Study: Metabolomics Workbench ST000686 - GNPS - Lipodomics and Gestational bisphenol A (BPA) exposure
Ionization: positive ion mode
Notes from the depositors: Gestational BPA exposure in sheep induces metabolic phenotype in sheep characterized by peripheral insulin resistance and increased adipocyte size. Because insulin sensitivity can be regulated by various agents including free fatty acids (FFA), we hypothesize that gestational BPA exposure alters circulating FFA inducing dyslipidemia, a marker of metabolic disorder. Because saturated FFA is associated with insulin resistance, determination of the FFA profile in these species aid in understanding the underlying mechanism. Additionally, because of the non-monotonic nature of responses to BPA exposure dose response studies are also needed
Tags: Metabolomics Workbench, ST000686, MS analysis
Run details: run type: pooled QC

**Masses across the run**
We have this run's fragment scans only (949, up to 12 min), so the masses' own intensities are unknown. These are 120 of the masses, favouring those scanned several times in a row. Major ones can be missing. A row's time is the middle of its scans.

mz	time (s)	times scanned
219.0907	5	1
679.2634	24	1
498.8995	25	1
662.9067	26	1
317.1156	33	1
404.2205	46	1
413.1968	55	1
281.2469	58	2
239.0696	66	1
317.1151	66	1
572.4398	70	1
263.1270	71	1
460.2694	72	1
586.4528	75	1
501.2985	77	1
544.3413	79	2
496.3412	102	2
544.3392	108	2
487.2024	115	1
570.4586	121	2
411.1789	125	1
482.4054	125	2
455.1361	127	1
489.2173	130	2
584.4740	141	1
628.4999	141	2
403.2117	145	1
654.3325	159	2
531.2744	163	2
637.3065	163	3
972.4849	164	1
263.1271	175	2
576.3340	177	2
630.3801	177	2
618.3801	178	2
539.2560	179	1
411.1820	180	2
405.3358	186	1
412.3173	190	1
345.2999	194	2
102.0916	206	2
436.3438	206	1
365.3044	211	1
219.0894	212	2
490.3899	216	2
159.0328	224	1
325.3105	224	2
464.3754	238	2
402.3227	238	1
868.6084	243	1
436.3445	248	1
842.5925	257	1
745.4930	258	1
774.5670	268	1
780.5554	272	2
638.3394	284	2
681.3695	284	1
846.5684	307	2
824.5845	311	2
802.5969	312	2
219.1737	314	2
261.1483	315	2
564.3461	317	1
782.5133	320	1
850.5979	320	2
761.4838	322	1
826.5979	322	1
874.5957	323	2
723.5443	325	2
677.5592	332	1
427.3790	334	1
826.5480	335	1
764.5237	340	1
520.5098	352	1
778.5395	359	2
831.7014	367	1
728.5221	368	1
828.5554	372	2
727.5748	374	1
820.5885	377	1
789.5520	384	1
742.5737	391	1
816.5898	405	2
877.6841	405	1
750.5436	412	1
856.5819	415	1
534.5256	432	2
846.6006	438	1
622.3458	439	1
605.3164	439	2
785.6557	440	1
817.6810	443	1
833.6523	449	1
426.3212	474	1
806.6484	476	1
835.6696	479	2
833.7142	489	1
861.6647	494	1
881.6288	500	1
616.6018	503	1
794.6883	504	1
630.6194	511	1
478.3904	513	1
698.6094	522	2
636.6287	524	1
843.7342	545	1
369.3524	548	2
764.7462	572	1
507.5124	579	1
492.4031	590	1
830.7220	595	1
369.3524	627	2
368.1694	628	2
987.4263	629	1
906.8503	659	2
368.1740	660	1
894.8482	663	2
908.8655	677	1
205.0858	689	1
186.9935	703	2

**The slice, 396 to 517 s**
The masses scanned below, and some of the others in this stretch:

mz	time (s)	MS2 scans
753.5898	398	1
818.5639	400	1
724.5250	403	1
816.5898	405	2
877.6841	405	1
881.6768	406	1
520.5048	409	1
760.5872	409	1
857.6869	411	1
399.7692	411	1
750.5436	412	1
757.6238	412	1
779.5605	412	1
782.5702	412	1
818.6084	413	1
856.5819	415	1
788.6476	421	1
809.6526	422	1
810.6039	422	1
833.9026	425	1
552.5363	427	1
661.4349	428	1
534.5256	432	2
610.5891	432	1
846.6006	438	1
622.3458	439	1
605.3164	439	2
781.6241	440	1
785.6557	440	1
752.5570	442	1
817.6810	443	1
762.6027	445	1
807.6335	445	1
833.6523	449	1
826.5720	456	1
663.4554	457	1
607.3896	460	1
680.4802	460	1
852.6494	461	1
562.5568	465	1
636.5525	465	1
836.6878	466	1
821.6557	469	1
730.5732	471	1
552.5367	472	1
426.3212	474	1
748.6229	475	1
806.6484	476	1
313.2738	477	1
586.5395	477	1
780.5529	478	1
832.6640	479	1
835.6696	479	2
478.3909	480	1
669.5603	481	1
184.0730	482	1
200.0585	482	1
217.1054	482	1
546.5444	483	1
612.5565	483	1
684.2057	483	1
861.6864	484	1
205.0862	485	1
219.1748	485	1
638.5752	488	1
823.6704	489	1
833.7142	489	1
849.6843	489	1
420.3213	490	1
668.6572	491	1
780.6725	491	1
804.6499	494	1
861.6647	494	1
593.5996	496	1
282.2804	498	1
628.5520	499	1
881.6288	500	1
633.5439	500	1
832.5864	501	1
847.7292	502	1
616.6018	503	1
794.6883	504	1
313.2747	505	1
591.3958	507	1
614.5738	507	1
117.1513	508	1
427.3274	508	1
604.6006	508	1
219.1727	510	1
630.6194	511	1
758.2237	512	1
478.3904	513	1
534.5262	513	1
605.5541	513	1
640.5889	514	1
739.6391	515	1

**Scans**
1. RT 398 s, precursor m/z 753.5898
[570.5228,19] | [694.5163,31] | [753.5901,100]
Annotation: Probably SM 36:1;O2, C41H83N2O6P, as [M+Na]+.
Peak assignments: 694.5163 = C38H74NNaO6P+ (loss of C3H9N); 753.5901 = C41H83N2NaO6P+ (precursor)

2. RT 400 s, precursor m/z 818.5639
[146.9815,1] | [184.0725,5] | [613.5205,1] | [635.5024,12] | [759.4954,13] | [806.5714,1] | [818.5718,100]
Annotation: Tentative composition C45H82NNaO8P+.
Peak assignments: 146.9815 = C2H5NaO4P+; 759.4954 = C42H73NaO8P+ (loss of C3H9N); 818.5718 = C45H82NNaO8P+ (precursor)

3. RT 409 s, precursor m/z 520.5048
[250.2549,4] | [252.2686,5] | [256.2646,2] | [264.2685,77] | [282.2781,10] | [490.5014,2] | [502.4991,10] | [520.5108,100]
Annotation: Ion C34H66NO2+, likely [M+H-H2O]+ of C34H67NO3; structure open. Likely class: Sphingolipids.
Peak assignments: 250.2549 = C17H32N+; 252.2686 = C17H34N+; 264.2685 = C18H34N+; 282.2781 = C18H36NO+; 502.4991 = C34H64NO+ (loss of H2O); 520.5108 = C34H66NO2+ (precursor)

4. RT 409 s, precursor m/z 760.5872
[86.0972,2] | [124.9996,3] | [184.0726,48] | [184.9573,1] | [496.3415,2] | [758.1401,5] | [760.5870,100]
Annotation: Fragments are those of a phosphatidylcholine. Mass fits PC 34:1, C42H82NO8P, as [M+H]+.
Peak assignments: 124.9996 = C2H6O4P+; 184.0726 = C5H15NO4P+; 496.3415 = C24H51NO7P+; 760.5870 = C42H83NO8P+ (precursor)

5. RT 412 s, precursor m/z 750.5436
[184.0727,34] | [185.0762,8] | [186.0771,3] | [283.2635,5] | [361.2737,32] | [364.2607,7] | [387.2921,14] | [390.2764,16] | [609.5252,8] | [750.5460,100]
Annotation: Ion formula C43H77NO7P+; adduct and structure open. Likely class: Glycerophospholipids.
Peak assignments: 184.0727 = C5H15NO4P+; 283.2635 = C18H35O2+; 361.2737 = C23H37O3+; 609.5252 = C41H69O3+ (loss of C2H8NO4P); 750.5460 = C43H77NO7P+ (precursor)

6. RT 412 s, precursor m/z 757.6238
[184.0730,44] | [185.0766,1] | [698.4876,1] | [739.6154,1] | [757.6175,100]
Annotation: SM 38:2;O2, C43H85N2O6P, [M+H]+; sphingomyelin by its class-specific fragments.
Peak assignments: 184.0730 = C5H15NO4P+; 757.6175 = C43H86N2O6P+ (precursor)

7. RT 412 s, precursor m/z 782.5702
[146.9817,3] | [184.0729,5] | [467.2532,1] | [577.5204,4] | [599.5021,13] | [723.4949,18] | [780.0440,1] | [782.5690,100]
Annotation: Appears at about the same time as scan 4, and the two masses fit one molecule, C42H82NO8P, as [M+H]+ there and [M+Na]+ here. [M+Na]+ of PC 34:1, C42H82NO8P.
Peak assignments: 146.9817 = C2H5NaO4P+; 723.4949 = C39H73NaO8P+ (loss of C3H9N); 782.5690 = C42H82NNaO8P+ (precursor)

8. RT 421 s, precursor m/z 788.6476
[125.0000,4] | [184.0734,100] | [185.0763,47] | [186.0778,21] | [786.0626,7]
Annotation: Tentative composition C45H91NO7P+. A better scan would help confirm this.
Peak assignments: 184.0734 = C5H15NO4P+

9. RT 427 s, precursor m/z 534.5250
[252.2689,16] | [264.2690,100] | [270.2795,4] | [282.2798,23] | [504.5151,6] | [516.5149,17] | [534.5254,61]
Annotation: Ion formula C35H68NO2+; adduct and structure open. Likely class: Sphingolipids.
Peak assignments: 252.2689 = C17H34N+; 264.2690 = C18H34N+; 282.2798 = C18H36NO+; 504.5151 = C34H66NO+ (loss of CH2O); 516.5149 = C35H66NO+ (loss of H2O); 534.5254 = C35H68NO2+ (precursor)

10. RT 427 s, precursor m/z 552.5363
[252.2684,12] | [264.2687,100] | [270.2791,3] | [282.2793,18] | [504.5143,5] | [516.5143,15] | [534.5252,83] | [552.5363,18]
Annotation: Cer 18:1;O2/17:0, C35H69NO3, [M+H]+; ceramide by its class-specific fragments. Double-bond positions are not determined.
Peak assignments: 252.2684 = C17H34N+; 264.2687 = C18H34N+; 282.2793 = C18H36NO+; 504.5143 = C34H66NO+ (loss of CH4O2); 516.5143 = C35H66NO+ (loss of 2 H2O); 534.5252 = C35H68NO2+ (loss of H2O); 552.5363 = C35H70NO3+ (precursor)

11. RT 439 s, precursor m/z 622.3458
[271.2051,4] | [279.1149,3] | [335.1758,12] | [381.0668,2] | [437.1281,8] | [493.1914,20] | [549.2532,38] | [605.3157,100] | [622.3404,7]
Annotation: [M+NH4]+ of C33H50O6P2, probably Bis (2,4-di-tert-butylphenyl) pentaerythritol diphosphite, CC(C)(C)c1ccc(OP2OCC3(CO2)COP(Oc2ccc(C(C)(C)C)cc2C(C)(C)C)OC3)c(C(C)(C)C)c1.
Peak assignments: 271.2051 = C19H27O+; 437.1281 = C21H27O6P2+ (loss of C12H27N); 493.1914 = C25H35O6P2+ (loss of C8H19N); 549.2532 = C29H43O6P2+ (loss of C4H11N); 605.3157 = C33H51O6P2+ (loss of NH3); 622.3404 = C33H54NO6P2+ (precursor)
Candidates for C33H50O6P2 [M+NH4]+, with the chance of each: 0.71 Bis (2,4-di-tert-butylphenyl) pentaerythritol diphosphite, CC(C)(C)c1ccc(OP2OCC3(CO2)COP(Oc2ccc(C(C)(C)C)cc2C(C)(C)C)OC3)c(C(C)(C)C)c1; 0.29 something else

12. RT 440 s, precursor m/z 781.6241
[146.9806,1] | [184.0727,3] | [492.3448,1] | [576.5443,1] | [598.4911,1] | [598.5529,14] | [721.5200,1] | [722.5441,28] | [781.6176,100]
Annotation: Ion C43H87N2NaO6P+, likely [M+Na]+ of C43H87N2O6P; structure open. Likely class: Sphingolipids.
Peak assignments: 722.5441 = C40H78NNaO6P+ (loss of C3H9N); 781.6176 = C43H87N2NaO6P+ (precursor)

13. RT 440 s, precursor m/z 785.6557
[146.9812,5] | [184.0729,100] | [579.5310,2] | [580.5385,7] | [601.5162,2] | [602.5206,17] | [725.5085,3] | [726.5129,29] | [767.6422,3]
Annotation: [M+H]+ of SM 40:2;O2, C45H89N2O6P.
Peak assignments: 184.0729 = C5H15NO4P+

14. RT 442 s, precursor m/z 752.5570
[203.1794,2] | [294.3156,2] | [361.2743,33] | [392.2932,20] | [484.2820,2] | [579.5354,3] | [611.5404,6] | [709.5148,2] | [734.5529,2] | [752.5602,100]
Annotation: [M+H]+ of PE O-38:5, C43H78NO7P.
Peak assignments: 203.1794 = C15H23+; 294.3156 = C20H40N+; 361.2743 = C23H37O3+; 484.2820 = C25H43NO6P+; 579.5354 = C37H71O4+ (loss of C6H8NO3P); 611.5404 = C41H71O3+ (loss of C2H8NO4P); 709.5148 = C41H74O7P+ (loss of C2H5N); 734.5529 = C43H77NO6P+ (loss of H2O); 752.5602 = C43H79NO7P+ (precursor)

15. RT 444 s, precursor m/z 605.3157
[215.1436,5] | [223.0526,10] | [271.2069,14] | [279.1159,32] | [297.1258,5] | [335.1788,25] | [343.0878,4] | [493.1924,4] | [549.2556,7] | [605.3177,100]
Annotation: Elutes with scan 11, and the two masses fit one molecule, C33H50O6P2, as [M+NH4]+ there and [M+H]+ here. Level 3: C33H50O6P2 | [M+H]+ | Bis (2,4-di-tert-butylphenyl) pentaerythritol diphosphite or isomer | CC(C)(C)c1ccc(OP2OCC3(CO2)COP(Oc2ccc(C(C)(C)C)cc2C(C)(C)C)OC3)c(C(C)(C)C)c1.
Peak assignments: 215.1436 = C15H19O+; 271.2069 = C19H27O+; 335.1788 = C19H28O3P+; 605.3177 = C33H51O6P2+ (precursor)

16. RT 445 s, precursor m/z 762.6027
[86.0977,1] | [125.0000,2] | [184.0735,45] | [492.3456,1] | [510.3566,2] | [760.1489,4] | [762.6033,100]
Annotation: Fragments are those of a phosphatidylcholine. Mass fits PC 34:0, C42H84NO8P, as [M+H]+. Sum composition; the individual chains are not resolved.
Peak assignments: 125.0000 = C2H6O4P+; 184.0735 = C5H15NO4P+; 762.6033 = C42H85NO8P+ (precursor)

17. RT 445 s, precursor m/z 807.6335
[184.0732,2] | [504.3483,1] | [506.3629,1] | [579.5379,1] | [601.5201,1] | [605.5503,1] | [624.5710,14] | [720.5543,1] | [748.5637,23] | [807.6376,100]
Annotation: [M+Na]+ of SM 40:2;O2, C45H89N2O6P.
Peak assignments: 504.3483 = C26H51NO6P+; 506.3629 = C26H53NO6P+; 748.5637 = C42H80NNaO6P+ (loss of C3H9N); 807.6376 = C45H89N2NaO6P+ (precursor)

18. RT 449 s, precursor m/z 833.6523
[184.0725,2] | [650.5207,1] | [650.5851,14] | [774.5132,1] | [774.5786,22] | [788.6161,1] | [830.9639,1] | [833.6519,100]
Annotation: [M+Na]+ of SM 42:3;O2, C47H91N2O6P.
Peak assignments: 774.5786 = C44H82NNaO6P+ (loss of C3H9N); 833.6519 = C47H91N2NaO6P+ (precursor)

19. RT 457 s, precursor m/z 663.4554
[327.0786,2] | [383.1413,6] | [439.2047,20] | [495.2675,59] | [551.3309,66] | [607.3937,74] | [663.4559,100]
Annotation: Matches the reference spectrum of Tris(2,4-di-tert-butylphenyl)phosphate. Formula C42H63O4P, ion [M+H]+, structure CC(C)(C)c1ccc(OP(=O)(Oc2ccc(C(C)(C)C)cc2C(C)(C)C)Oc2ccc(C(C)(C)C)cc2C(C)(C)C)c(C(C)(C)C)c1. Isomers are not excluded.
Peak assignments: 383.1413 = C22H24O4P+; 439.2047 = C26H32O4P+; 495.2675 = C30H40O4P+ (loss of C12H24); 551.3309 = C34H48O4P+ (loss of C8H16); 607.3937 = C38H56O4P+ (loss of C4H8); 663.4559 = C42H64O4P+ (precursor)

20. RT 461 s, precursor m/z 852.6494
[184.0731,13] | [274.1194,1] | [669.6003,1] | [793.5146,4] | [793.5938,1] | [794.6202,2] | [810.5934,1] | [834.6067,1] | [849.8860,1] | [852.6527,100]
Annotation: Tentative composition C49H91NO8P+.
Peak assignments: 184.0731 = C5H15NO4P+; 274.1194 = C12H21NO4P+; 810.5934 = C46H85NO8P+ (loss of C3H6); 852.6527 = C49H91NO8P+ (precursor)

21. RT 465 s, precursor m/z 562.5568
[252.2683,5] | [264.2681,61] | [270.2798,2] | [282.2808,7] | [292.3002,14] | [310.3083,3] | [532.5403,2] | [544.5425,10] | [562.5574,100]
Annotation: Fragments are those of a ceramide. Mass fits Cer 18:1;O2/19:0, C37H73NO3, as [M+H-H2O]+. Double-bond positions are not determined.
Peak assignments: 252.2683 = C17H34N+; 264.2681 = C18H34N+; 282.2808 = C18H36NO+; 292.3002 = C20H38N+; 310.3083 = C20H40NO+; 544.5425 = C37H70NO+ (loss of H2O); 562.5574 = C37H72NO2+ (precursor)

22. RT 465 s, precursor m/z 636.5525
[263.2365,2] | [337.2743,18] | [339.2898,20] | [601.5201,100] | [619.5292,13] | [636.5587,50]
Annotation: Ion C39H74NO5+, likely [M+NH4]+ of C39H70O5; structure open.
Peak assignments: 337.2743 = C21H37O3+; 339.2898 = C21H39O3+; 601.5201 = C39H69O4+ (loss of H2O + NH3); 619.5292 = C39H71O5+ (loss of NH3); 636.5587 = C39H74NO5+ (precursor)

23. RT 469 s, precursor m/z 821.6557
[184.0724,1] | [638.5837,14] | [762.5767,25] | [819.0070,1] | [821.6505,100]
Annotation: Ion C46H91N2NaO6P+, likely [M+Na]+ of C46H91N2O6P; structure open. Likely class: Sphingolipids.
Peak assignments: 762.5767 = C43H82NNaO6P+ (loss of C3H9N); 821.6505 = C46H91N2NaO6P+ (precursor)

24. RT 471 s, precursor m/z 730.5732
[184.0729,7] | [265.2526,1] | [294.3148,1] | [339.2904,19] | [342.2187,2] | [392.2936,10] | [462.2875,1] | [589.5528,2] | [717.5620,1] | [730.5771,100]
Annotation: Ion formula C41H81NO7P+; adduct and structure open. Likely class: Glycerophospholipids.
Peak assignments: 184.0729 = C5H15NO4P+; 294.3148 = C20H40N+; 339.2904 = C21H39O3+; 589.5528 = C39H73O3+ (loss of C2H8NO4P); 730.5771 = C41H81NO7P+ (precursor)

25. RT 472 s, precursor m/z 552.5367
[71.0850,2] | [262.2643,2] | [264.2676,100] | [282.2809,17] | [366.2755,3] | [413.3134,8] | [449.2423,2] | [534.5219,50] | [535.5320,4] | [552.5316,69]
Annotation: ceramide; Cer 18:1;O2/17:0; C35H69NO3; [M+H]+.
Peak assignments: 264.2676 = C18H34N+; 282.2809 = C18H36NO+; 534.5219 = C35H68NO2+ (loss of H2O); 552.5316 = C35H70NO3+ (precursor)

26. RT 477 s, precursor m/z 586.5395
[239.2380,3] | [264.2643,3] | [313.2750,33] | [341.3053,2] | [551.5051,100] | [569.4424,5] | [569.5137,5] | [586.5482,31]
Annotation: [M+NH4]+ of DG 16:0_16:0, C35H68O5 (rule-based lipid annotation). The spectrum gives chain length, not branching or attachment site.
Peak assignments: 313.2750 = C19H37O3+; 551.5051 = C35H67O4+ (loss of H2O + NH3); 569.5137 = C35H69O5+ (loss of NH3)

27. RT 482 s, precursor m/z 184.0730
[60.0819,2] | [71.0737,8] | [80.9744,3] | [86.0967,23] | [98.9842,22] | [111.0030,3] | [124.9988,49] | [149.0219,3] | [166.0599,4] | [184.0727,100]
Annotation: Ion formula C5H15NO4P+; adduct and structure open.
Peak assignments: 60.0819 = C3H10N+ (loss of C2H5O4P); 80.9744 = H2O3P+ (loss of C5H13NO); 86.0967 = C5H12N+ (loss of H3PO4); 98.9842 = H4O4P+ (loss of C5H11N); 124.9988 = C2H6O4P+ (loss of C3H9N); 184.0727 = C5H15NO4P+ (precursor)

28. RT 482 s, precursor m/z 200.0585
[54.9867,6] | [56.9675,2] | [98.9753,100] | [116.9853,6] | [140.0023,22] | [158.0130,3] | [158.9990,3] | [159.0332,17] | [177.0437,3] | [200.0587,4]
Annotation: Likely calcium adduct ion: CaC7H14NO3+.

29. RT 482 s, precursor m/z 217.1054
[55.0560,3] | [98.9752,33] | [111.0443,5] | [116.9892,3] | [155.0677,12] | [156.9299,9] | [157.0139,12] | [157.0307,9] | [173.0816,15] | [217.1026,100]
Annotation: Unassigned.

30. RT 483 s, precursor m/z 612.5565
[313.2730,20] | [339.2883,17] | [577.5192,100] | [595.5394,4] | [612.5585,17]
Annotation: Ion C37H74NO5+, likely [M+NH4]+ of C37H70O5; structure open. Likely class: Glycerolipids.
Peak assignments: 313.2730 = C19H37O3+; 339.2883 = C21H39O3+; 577.5192 = C37H69O4+ (loss of H2O + NH3); 612.5585 = C37H74NO5+ (precursor)

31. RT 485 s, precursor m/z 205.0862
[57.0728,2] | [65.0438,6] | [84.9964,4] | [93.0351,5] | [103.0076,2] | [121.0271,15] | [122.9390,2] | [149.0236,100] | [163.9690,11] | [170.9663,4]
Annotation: Ion formula C12H13O3+; adduct and structure open. Likely class: Benzene and substituted derivatives.
Peak assignments: 121.0271 = C7H5O2+ (loss of C5H8O); 149.0236 = C8H5O3+ (loss of C4H8)

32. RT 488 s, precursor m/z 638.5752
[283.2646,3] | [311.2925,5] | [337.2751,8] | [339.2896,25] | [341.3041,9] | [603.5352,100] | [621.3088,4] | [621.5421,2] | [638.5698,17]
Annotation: Fragments are those of a diacylglycerol. Mass fits DG 36:2, C39H72O5, as [M+NH4]+. Only the total of carbons and double bonds is known.
Peak assignments: 311.2925 = C20H39O2+; 337.2751 = C21H37O3+; 339.2896 = C21H39O3+; 341.3041 = C21H41O3+; 603.5352 = C39H71O4+ (loss of H2O + NH3); 638.5698 = C39H76NO5+ (precursor)

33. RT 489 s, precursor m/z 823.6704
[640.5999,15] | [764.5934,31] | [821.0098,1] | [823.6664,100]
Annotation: [M+Na]+ of SM 41:1;O2, C46H93N2O6P.
Peak assignments: 764.5934 = C43H84NNaO6P+ (loss of C3H9N); 823.6664 = C46H93N2NaO6P+ (precursor)

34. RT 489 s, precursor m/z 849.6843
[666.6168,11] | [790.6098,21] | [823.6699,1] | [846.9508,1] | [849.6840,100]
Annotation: [M+Na]+ of SM 43:2;O2, C48H95N2O6P.
Peak assignments: 790.6098 = C45H86NNaO6P+ (loss of C3H9N); 849.6840 = C48H95N2NaO6P+ (precursor)

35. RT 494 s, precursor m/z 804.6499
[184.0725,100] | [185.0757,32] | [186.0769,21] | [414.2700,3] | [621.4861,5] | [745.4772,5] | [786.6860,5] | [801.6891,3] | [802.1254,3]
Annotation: Lipid: PC 37:0 (C45H90NO8P, [M+H]+).
Peak assignments: 184.0725 = C5H15NO4P+; 621.4861 = C34H70O7P+ (loss of C11H21NO)

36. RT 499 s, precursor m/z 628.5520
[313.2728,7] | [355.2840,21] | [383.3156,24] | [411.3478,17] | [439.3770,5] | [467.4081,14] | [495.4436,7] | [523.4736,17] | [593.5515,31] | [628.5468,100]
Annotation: Ion formula C37H74NO6+; adduct and structure open. Likely class: Glycerolipids.
Peak assignments: 313.2728 = C19H37O3+; 355.2840 = C21H39O4+; 383.3156 = C23H43O4+; 411.3478 = C25H47O4+; 439.3770 = C27H51O4+ (loss of C10H23NO2); 467.4081 = C29H55O4+ (loss of C8H19NO2); 523.4736 = C33H63O4+ (loss of C4H11NO2); 628.5468 = C37H74NO6+ (precursor)

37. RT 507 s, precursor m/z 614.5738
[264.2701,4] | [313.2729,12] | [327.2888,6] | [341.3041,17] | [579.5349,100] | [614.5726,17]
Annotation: Tentative composition C37H76NO5+.
Peak assignments: 313.2729 = C19H37O3+; 327.2888 = C20H39O3+; 341.3041 = C21H41O3+; 579.5349 = C37H71O4+ (loss of H2O + NH3); 614.5726 = C37H76NO5+ (precursor)

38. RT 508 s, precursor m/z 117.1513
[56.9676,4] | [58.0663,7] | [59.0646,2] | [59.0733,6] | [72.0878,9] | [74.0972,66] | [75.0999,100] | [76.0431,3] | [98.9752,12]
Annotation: Low-mass fragments fit 74.0972 C4H12N+.

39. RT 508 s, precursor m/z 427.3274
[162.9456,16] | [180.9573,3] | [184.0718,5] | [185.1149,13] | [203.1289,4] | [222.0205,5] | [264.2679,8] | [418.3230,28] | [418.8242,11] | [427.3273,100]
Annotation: Unknown.

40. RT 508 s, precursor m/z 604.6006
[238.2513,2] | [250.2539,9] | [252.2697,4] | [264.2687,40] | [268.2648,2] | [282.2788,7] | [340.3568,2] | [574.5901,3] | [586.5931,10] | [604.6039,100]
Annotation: Level 3: Cer 18:1;O2/22:0 | C40H79NO3 | [M+H-H2O]+.
Peak assignments: 238.2513 = C16H32N+; 250.2539 = C17H32N+; 252.2697 = C17H34N+; 264.2687 = C18H34N+; 268.2648 = C17H34NO+; 282.2788 = C18H36NO+; 340.3568 = C22H46NO+; 574.5901 = C39H76NO+ (loss of CH2O); 586.5931 = C40H76NO+ (loss of H2O); 604.6039 = C40H78NO2+ (precursor)

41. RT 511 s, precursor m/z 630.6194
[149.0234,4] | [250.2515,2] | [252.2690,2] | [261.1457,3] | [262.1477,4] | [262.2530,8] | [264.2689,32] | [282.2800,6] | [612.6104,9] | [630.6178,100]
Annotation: Lipid: Cer 18:1;O2/24:1 (C42H81NO3, [M+H-H2O]+). Double-bond positions are not determined.
Peak assignments: 250.2515 = C17H32N+; 252.2690 = C17H34N+; 262.2530 = C18H32N+; 264.2689 = C18H34N+; 282.2800 = C18H36NO+; 612.6104 = C42H78NO+ (loss of H2O); 630.6178 = C42H80NO2+ (precursor)

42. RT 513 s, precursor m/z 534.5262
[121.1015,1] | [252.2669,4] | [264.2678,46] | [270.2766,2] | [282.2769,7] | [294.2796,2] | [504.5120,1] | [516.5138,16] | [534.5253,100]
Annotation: Lipid: Cer 18:1;O2/17:0 (C35H69NO3, [M+H-H2O]+). Double-bond positions are not determined.
Peak assignments: 252.2669 = C17H34N+; 264.2678 = C18H34N+; 270.2766 = C17H36NO+; 282.2769 = C18H36NO+; 516.5138 = C35H66NO+ (loss of H2O); 534.5253 = C35H68NO2+ (precursor)

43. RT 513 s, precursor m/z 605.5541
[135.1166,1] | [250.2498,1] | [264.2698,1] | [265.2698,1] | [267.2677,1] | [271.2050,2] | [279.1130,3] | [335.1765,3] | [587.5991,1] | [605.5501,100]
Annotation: Tentative composition C39H73O4+.

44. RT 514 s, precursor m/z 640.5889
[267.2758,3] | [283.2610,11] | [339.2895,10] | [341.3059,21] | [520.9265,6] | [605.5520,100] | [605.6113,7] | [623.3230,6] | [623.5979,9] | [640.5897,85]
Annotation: Level 3: DG 18:0_18:1 | C39H74O5 | [M+NH4]+. Chain lengths come from the fragments; sn-positions and double-bond positions are open.
Peak assignments: 283.2610 = C18H35O2+; 339.2895 = C21H39O3+; 341.3059 = C21H41O3+; 605.5520 = C39H73O4+ (loss of H2O + NH3); 640.5897 = C39H78NO5+ (precursor)

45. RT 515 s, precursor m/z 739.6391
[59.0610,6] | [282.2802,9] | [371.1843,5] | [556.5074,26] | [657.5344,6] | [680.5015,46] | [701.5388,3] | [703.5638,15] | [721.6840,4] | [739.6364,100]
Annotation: Ion formula C47H83N2O4+; adduct and structure open. This ion alone may not settle the call.

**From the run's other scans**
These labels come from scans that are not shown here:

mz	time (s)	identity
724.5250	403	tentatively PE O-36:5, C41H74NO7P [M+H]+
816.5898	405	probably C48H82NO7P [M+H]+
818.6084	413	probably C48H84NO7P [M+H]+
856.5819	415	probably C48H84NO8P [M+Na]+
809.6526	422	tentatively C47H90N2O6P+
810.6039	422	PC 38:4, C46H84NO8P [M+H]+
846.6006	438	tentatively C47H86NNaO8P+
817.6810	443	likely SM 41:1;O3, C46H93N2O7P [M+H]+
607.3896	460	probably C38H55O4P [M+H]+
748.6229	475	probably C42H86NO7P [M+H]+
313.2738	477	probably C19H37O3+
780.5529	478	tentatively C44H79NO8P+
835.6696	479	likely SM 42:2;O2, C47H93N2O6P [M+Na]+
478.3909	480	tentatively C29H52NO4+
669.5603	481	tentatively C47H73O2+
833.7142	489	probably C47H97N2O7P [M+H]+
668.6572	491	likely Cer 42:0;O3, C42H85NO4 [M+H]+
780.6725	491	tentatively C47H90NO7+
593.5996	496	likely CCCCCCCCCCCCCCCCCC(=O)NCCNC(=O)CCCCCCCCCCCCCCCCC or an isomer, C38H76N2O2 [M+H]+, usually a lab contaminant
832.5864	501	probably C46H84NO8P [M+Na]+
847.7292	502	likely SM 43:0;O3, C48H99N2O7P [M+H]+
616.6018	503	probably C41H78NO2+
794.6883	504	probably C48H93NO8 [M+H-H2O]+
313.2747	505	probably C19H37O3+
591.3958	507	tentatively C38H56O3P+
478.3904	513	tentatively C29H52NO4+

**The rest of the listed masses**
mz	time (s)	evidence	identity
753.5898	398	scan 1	likely SM 36:1;O2, C41H83N2O6P [M+Na]+
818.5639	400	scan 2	tentatively C45H82NNaO8P+
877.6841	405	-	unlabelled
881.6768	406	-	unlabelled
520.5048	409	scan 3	probably C34H67NO3 [M+H-H2O]+
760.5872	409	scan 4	PC 34:1, C42H82NO8P [M+H]+
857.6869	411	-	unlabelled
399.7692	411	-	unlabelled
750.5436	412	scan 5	C43H77NO7P+
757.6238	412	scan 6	SM 38:2;O2, C43H85N2O6P [M+H]+
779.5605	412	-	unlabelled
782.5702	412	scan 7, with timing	probably [M+Na]+ of the molecule that gives 760.5872 (PC 34:1)
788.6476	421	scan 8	tentatively C45H91NO7P+
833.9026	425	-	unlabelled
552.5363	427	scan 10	Cer 18:1;O2/17:0, C35H69NO3 [M+H]+
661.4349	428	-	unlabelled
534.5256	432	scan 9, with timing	probably [M+H-H2O]+ of the molecule that gives 552.5363 (Cer 18:1;O2/17:0)
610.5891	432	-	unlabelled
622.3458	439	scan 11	likely Bis (2,4-di-tert-butylphenyl) pentaerythritol diphosphite, C33H50O6P2 [M+NH4]+, usually a lab contaminant
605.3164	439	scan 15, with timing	probably [M+H]+ of the molecule that gives 622.3458 (C33H50O6P2), usually a lab contaminant
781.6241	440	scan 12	probably C43H87N2O6P [M+Na]+
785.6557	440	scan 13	SM 40:2;O2, C45H89N2O6P [M+H]+
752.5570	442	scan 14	PE O-38:5, C43H78NO7P [M+H]+
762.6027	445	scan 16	PC 34:0, C42H84NO8P [M+H]+
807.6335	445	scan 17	SM 40:2;O2, C45H89N2O6P [M+Na]+
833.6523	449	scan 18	SM 42:3;O2, C47H91N2O6P [M+Na]+
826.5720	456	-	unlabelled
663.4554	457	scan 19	putatively Tris(2,4-di-tert-butylphenyl)phosphate, C42H63O4P [M+H]+, usually a lab contaminant
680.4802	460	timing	probably [M+NH4]+ of the molecule that gives 663.4554 (putatively Tris(2,4-di-tert-butylphenyl)phosphate), usually a lab contaminant
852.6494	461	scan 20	tentatively C49H91NO8P+
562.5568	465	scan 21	Cer 18:1;O2/19:0, C37H73NO3 [M+H-H2O]+
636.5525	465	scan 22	probably C39H70O5 [M+NH4]+
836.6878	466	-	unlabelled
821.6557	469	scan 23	probably C46H91N2O6P [M+Na]+
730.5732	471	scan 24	C41H81NO7P+
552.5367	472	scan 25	Cer 18:1;O2/17:0, C35H69NO3 [M+H]+
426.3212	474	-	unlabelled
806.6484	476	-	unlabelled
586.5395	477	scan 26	DG 16:0_16:0, C35H68O5 [M+NH4]+
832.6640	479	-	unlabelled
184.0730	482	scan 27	C5H15NO4P+
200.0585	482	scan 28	probably a calcium adduct ion
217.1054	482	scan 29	unlabelled
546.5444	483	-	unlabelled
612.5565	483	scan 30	probably C37H70O5 [M+NH4]+
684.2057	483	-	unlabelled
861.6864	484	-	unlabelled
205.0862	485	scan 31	C12H13O3+
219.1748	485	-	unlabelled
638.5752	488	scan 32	DG 36:2, C39H72O5 [M+NH4]+
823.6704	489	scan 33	SM 41:1;O2, C46H93N2O6P [M+Na]+
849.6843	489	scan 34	SM 43:2;O2, C48H95N2O6P [M+Na]+
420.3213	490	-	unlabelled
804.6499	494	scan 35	PC 37:0, C45H90NO8P [M+H]+
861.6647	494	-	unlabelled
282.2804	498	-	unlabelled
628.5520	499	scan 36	C37H74NO6+
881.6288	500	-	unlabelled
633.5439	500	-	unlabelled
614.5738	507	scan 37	tentatively C37H76NO5+
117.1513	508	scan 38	unlabelled
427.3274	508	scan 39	unlabelled
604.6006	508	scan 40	Cer 18:1;O2/22:0, C40H79NO3 [M+H-H2O]+
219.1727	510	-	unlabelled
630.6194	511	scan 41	Cer 18:1;O2/24:1, C42H81NO3 [M+H-H2O]+
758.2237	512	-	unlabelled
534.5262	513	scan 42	Cer 18:1;O2/17:0, C35H69NO3 [M+H-H2O]+
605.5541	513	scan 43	tentatively C39H73O4+
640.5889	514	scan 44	DG 18:0_18:1, C39H74O5 [M+NH4]+
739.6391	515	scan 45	probably C47H83N2O4+

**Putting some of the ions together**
- At 409 s, 2 masses probably come from one molecule, PC 34:1 (C42H82NO8P): 760.5872 [M+H]+ and 782.5702 [M+Na]+.
- At 427 s, 2 masses probably come from one molecule, Cer 18:1;O2/17:0 (C35H69NO3): 552.5363 [M+H]+ and 534.5256 [M+H-H2O]+.
- At 439 s, 2 masses probably come from one molecule, likely Bis (2,4-di-tert-butylphenyl) pentaerythritol diphosphite (C33H50O6P2), usually a lab contaminant: 622.3458 [M+NH4]+ and 605.3164 [M+H]+.
- At 457 s, 2 masses probably come from one molecule, putatively Tris(2,4-di-tert-butylphenyl)phosphate (C42H63O4P), usually a lab contaminant: 663.4554 [M+H]+ and 680.4802 [M+NH4]+.